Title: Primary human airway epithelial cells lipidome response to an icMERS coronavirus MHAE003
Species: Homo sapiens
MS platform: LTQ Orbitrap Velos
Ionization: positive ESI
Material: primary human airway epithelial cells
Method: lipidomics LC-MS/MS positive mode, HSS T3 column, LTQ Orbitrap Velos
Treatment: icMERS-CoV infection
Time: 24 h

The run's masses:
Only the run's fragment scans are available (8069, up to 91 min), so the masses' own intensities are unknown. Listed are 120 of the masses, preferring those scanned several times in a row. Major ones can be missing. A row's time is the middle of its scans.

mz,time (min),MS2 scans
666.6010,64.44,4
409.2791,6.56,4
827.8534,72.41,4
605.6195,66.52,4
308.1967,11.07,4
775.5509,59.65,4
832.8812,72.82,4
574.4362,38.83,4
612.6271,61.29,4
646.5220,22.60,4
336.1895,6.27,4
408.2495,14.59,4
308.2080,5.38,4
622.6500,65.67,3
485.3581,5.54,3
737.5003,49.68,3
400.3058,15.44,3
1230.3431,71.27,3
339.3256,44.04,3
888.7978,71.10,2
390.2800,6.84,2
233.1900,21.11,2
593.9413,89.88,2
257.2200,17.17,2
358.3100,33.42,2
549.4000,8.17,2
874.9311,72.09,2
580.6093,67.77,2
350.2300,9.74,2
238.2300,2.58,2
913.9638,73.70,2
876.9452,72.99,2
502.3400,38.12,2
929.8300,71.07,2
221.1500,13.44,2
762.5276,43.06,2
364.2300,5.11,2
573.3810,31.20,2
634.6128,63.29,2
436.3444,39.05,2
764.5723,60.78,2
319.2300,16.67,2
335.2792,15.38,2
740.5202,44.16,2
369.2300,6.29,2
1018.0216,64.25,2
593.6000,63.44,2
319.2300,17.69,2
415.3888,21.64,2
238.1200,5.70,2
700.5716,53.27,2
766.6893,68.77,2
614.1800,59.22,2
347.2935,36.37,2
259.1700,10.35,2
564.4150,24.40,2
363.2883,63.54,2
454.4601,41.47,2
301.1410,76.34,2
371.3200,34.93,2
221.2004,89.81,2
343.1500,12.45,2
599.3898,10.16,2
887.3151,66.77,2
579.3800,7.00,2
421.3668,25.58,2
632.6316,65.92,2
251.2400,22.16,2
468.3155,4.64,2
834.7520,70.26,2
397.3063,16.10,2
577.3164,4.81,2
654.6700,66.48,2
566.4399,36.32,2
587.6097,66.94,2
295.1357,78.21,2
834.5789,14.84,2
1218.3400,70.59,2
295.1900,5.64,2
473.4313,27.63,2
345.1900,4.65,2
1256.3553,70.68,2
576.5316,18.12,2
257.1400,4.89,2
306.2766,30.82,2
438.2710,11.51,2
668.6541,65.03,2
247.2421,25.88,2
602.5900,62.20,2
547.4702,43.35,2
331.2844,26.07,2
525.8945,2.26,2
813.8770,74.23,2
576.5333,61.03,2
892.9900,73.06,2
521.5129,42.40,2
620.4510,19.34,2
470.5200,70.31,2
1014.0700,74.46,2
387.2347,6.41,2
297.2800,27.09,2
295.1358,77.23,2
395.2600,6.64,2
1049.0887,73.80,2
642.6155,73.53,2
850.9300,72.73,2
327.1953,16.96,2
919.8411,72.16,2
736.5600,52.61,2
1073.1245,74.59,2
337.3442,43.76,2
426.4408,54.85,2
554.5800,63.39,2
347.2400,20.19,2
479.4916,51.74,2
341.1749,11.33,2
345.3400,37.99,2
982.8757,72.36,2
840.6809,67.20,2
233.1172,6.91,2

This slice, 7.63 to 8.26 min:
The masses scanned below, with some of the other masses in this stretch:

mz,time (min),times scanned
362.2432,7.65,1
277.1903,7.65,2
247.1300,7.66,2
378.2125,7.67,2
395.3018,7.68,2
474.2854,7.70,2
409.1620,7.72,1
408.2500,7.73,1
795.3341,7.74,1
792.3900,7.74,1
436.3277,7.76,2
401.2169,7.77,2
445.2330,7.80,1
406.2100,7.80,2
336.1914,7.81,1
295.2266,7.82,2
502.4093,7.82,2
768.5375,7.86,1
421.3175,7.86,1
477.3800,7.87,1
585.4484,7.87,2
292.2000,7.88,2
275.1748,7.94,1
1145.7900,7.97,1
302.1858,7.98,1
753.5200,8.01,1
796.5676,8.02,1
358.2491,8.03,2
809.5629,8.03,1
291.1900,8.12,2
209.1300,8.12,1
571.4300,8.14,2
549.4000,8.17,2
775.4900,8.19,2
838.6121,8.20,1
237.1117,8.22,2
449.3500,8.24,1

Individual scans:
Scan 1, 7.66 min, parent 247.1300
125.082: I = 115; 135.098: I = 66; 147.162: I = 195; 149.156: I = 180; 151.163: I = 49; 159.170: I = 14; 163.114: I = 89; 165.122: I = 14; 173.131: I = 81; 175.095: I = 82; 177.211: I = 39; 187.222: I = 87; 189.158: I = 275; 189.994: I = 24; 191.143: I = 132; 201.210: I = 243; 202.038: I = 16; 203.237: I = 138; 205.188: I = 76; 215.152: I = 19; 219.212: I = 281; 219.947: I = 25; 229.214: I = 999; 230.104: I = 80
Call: Composition C13H20NaO3+; not identified further. This ion alone may not settle the call. Some main peaks are unassigned, so the spectrum may be mixed.

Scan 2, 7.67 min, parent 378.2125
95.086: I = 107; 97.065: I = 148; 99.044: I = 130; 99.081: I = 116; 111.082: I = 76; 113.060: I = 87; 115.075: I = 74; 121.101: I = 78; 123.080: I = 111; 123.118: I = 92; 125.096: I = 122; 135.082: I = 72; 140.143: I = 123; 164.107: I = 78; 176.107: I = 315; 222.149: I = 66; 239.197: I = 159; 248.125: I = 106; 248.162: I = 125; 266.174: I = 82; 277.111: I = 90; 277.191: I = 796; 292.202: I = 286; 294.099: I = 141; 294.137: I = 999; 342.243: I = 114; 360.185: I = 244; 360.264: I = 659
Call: Ion formula probably C17H32NO8+. This spectrum alone may not be enough to confirm it.

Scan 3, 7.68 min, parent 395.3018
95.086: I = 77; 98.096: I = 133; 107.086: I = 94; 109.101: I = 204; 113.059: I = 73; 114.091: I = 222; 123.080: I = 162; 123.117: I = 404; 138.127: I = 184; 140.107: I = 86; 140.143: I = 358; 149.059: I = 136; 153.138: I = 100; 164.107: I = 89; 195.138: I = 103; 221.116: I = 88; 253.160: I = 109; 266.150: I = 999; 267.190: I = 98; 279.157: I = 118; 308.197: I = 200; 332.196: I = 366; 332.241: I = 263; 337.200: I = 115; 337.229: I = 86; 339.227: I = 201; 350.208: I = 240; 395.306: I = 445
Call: Fragments with one fitting formula: 140.143 C9H18N+, 138.127 C9H16N+, 123.117 C9H15+, 109.101 C8H13+, 107.086 C8H11+, 98.096 C6H12N+, 95.086 C7H11+.

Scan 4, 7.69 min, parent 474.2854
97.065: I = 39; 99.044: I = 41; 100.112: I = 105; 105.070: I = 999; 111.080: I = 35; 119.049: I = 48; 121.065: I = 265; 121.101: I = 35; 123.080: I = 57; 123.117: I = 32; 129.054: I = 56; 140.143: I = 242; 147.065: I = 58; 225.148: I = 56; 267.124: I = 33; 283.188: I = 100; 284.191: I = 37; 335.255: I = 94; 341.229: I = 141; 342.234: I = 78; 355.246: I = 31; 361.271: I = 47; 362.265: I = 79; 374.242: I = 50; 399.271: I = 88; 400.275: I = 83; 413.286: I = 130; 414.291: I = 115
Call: Fragments with one fitting formula: 140.143 C9H18N+, 105.070 C8H9+, 100.112 C6H14N+.

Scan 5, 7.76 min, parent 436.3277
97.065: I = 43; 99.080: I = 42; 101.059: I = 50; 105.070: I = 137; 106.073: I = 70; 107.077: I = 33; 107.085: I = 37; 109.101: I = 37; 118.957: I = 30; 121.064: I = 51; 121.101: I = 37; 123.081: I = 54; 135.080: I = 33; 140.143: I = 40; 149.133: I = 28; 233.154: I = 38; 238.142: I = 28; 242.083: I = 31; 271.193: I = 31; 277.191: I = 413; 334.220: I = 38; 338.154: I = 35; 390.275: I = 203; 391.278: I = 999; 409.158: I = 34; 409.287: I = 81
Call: Fragments with one fitting formula: 123.081 C8H11O+, 105.070 C8H9+.

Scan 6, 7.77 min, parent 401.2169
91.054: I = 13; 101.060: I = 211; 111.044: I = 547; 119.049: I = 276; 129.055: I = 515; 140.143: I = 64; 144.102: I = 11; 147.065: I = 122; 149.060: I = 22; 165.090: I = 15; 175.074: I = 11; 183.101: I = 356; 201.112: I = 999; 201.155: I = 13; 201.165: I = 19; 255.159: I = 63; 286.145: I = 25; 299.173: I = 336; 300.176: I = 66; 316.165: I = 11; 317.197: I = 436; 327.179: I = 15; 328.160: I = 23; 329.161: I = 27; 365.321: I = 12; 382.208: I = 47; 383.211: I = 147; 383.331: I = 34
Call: Composition C20H33O8+; not identified further. Likely class: Carboxylic acids and derivatives.
Assigned peaks:
317.197: C16H29O6+ loss of C4H4O2
255.159: C14H23O4+
201.112: C10H17O4+
183.101: C10H15O3+
147.065: C6H11O4+
129.055: C6H9O3+
119.049: C8H7O+
111.044: C6H7O2+
101.060: C5H9O2+

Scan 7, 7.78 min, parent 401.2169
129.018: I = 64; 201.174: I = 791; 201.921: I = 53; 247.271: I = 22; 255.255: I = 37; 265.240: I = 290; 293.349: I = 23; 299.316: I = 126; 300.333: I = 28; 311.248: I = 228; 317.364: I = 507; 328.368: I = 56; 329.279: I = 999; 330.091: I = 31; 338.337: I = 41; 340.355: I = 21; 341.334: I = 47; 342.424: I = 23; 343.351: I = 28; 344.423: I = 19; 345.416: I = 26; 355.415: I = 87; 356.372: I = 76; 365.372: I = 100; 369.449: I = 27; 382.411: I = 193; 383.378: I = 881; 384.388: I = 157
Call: Composition C20H33O8+; not identified further. A better scan would help confirm this. Some main peaks are unassigned, so the spectrum may be mixed.

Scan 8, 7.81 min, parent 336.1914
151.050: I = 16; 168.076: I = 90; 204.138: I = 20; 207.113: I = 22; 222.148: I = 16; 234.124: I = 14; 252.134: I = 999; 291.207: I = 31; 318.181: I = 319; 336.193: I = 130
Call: Formula only (level 4): C17H25N3O4, [M+H]+.
Assigned peaks:
336.193: C17H26N3O4+ (precursor)
318.181: C17H24N3O3+ loss of H2O
252.134: C12H18N3O3+ loss of C5H8O
168.076: C7H10N3O2+

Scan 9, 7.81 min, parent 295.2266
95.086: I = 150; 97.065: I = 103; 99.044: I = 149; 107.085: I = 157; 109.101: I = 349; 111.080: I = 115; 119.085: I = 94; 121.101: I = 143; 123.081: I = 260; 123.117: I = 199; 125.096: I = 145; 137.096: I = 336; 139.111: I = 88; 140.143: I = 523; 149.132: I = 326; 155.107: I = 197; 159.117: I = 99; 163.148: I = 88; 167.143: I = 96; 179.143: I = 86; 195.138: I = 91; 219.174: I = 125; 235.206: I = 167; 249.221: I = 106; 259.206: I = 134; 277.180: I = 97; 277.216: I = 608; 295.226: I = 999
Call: Composition C18H31O3+; not identified further.
Assigned peaks:
295.226: C18H31O3+ (precursor)
277.216: C18H29O2+ loss of H2O
259.206: C18H27O+ loss of 2 H2O
249.221: C17H29O+ loss of CH2O2
235.206: C16H27O+ loss of C2H4O2
219.174: C15H23O+ loss of C3H8O2
195.138: C12H19O2+
179.143: C12H19O+
167.143: C11H19O+
163.148: C12H19+
159.117: C12H15+
155.107: C9H15O2+
149.132: C11H17+
139.111: C9H15O+
137.096: C9H13O+
125.096: C8H13O+
123.117: C9H15+
123.081: C8H11O+
121.101: C9H13+
119.085: C9H11+
111.080: C7H11O+
109.101: C8H13+
107.085: C8H11+
99.044: C5H7O2+
97.065: C6H9O+
95.086: C7H11+

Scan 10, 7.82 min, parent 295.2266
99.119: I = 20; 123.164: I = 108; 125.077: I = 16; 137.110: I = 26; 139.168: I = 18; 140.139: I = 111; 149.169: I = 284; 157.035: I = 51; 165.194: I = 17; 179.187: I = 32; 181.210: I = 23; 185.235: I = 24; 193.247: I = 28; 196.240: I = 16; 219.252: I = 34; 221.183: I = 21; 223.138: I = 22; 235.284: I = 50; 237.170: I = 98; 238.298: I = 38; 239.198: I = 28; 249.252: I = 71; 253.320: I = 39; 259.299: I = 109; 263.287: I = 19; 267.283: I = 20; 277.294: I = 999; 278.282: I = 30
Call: Composition C18H31O3+; not identified further. A better scan would help confirm this. Some main peaks are unassigned, so the spectrum may be mixed.

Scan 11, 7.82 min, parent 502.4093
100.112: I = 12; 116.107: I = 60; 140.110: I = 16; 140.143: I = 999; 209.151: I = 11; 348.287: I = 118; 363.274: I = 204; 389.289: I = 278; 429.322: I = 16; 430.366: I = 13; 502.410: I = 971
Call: Ranked ion formulas (unconfirmed): C28H56NO6+ 0.85. Assuming C28H56NO6+: fragment formulas: 389.289 C21H41O6+, 363.274 C19H39O6+.

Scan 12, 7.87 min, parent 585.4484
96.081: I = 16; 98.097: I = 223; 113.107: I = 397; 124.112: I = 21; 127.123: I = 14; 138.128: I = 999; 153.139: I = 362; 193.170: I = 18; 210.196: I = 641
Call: Fragments with one fitting formula: 153.139 C9H17N2+, 138.128 C9H16N+, 113.107 C6H13N2+, 98.097 C6H12N+.

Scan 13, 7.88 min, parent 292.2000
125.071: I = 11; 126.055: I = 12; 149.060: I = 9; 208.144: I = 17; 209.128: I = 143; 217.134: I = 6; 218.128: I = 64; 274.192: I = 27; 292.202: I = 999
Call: Ion C16H26N3O2+, likely [M+H]+ of C16H25N3O2; structure open.
Assigned peaks:
292.202: C16H26N3O2+ (precursor)
274.192: C16H24N3O+ loss of H2O
218.128: C12H16N3O+ loss of C4H10O
209.128: C11H17N2O2+ loss of C5H9N
208.144: C11H18N3O+ loss of C5H8O
149.060: C9H9O2+
126.055: C6H8NO2+
125.071: C6H9N2O+

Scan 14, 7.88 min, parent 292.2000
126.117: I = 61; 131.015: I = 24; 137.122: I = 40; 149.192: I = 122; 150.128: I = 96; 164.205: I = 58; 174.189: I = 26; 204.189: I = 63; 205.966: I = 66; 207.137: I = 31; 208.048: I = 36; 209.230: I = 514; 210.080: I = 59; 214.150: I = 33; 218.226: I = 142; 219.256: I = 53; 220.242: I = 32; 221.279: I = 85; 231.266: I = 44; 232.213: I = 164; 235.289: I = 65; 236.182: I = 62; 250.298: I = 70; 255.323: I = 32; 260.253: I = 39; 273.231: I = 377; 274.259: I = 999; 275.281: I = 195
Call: Composition C16H26N3O2+; not identified further. A better scan would help confirm this.

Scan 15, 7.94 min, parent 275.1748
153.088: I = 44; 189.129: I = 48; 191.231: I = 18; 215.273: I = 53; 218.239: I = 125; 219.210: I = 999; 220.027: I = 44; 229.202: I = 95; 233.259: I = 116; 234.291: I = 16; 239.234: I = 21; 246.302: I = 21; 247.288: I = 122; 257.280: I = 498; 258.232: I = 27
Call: Composition C16H23N2O2+; not identified further. This ion alone may not settle the call.

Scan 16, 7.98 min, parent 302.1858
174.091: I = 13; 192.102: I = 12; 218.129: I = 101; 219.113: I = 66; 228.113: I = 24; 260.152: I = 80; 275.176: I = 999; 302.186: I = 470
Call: Ion C17H24N3O2+, likely [M+H]+ of C17H23N3O2; structure open.
Assigned peaks:
302.186: C17H24N3O2+ (precursor)
275.176: C16H23N2O2+ loss of HCN
219.113: C12H15N2O2+ loss of C5H9N
218.129: C12H16N3O+ loss of C5H8O

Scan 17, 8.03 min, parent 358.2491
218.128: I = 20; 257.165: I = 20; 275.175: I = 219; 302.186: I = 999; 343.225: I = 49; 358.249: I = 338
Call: Ion C21H32N3O2+, likely [M+H]+ of C21H31N3O2; structure open.
Assigned peaks:
358.249: C21H32N3O2+ (precursor)
302.186: C17H24N3O2+ loss of C4H8
275.175: C16H23N2O2+ loss of C5H9N

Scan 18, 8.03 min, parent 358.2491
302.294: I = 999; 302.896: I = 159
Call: Composition C21H32N3O2+; not identified further. A better scan would help confirm this. Some main peaks are unassigned, so the spectrum may be mixed.

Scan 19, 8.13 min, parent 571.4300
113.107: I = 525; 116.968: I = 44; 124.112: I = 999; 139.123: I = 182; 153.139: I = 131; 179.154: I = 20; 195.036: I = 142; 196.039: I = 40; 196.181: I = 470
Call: Fragments with one fitting formula: 153.139 C9H17N2+, 139.123 C8H15N2+, 124.112 C8H14N+, 113.107 C6H13N2+. Ranked ion formulas (unconfirmed): C31H59N2O7+ 0.30.

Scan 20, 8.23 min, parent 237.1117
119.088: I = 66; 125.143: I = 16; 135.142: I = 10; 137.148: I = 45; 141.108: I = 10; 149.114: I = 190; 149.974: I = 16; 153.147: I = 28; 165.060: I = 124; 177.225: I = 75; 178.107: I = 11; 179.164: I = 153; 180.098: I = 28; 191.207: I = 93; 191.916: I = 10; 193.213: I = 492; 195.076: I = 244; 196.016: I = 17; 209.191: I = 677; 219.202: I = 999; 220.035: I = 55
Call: Composition C13H17O4+; not identified further. A better scan would help confirm this. Some main peaks are unassigned, so the spectrum may be mixed.

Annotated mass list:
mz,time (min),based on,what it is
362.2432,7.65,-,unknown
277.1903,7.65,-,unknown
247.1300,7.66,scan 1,probably C13H20NaO3+ (the spectrum may be mixed)
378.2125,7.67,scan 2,tentatively C17H32NO8+
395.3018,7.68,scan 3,unknown
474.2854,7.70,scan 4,unknown
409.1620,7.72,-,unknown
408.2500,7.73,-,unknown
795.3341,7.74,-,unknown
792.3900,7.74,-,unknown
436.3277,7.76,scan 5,unknown
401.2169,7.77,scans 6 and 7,C20H33O8+
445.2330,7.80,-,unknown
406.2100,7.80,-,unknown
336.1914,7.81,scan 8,probably C17H25N3O4 [M+H]+
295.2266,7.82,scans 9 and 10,C18H31O3+
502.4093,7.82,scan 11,unknown
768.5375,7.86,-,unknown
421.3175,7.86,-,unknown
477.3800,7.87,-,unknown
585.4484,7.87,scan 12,unknown
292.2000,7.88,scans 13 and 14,probably C16H25N3O2 [M+H]+
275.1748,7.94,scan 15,probably C16H23N2O2+
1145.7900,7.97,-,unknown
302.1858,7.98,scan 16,probably C17H23N3O2 [M+H]+
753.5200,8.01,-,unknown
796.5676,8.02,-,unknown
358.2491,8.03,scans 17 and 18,probably C21H31N3O2 [M+H]+
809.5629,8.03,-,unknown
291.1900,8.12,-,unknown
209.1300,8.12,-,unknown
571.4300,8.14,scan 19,unknown
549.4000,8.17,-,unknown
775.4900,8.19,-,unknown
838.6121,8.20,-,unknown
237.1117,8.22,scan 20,probably C13H17O4+ (the spectrum may be mixed)
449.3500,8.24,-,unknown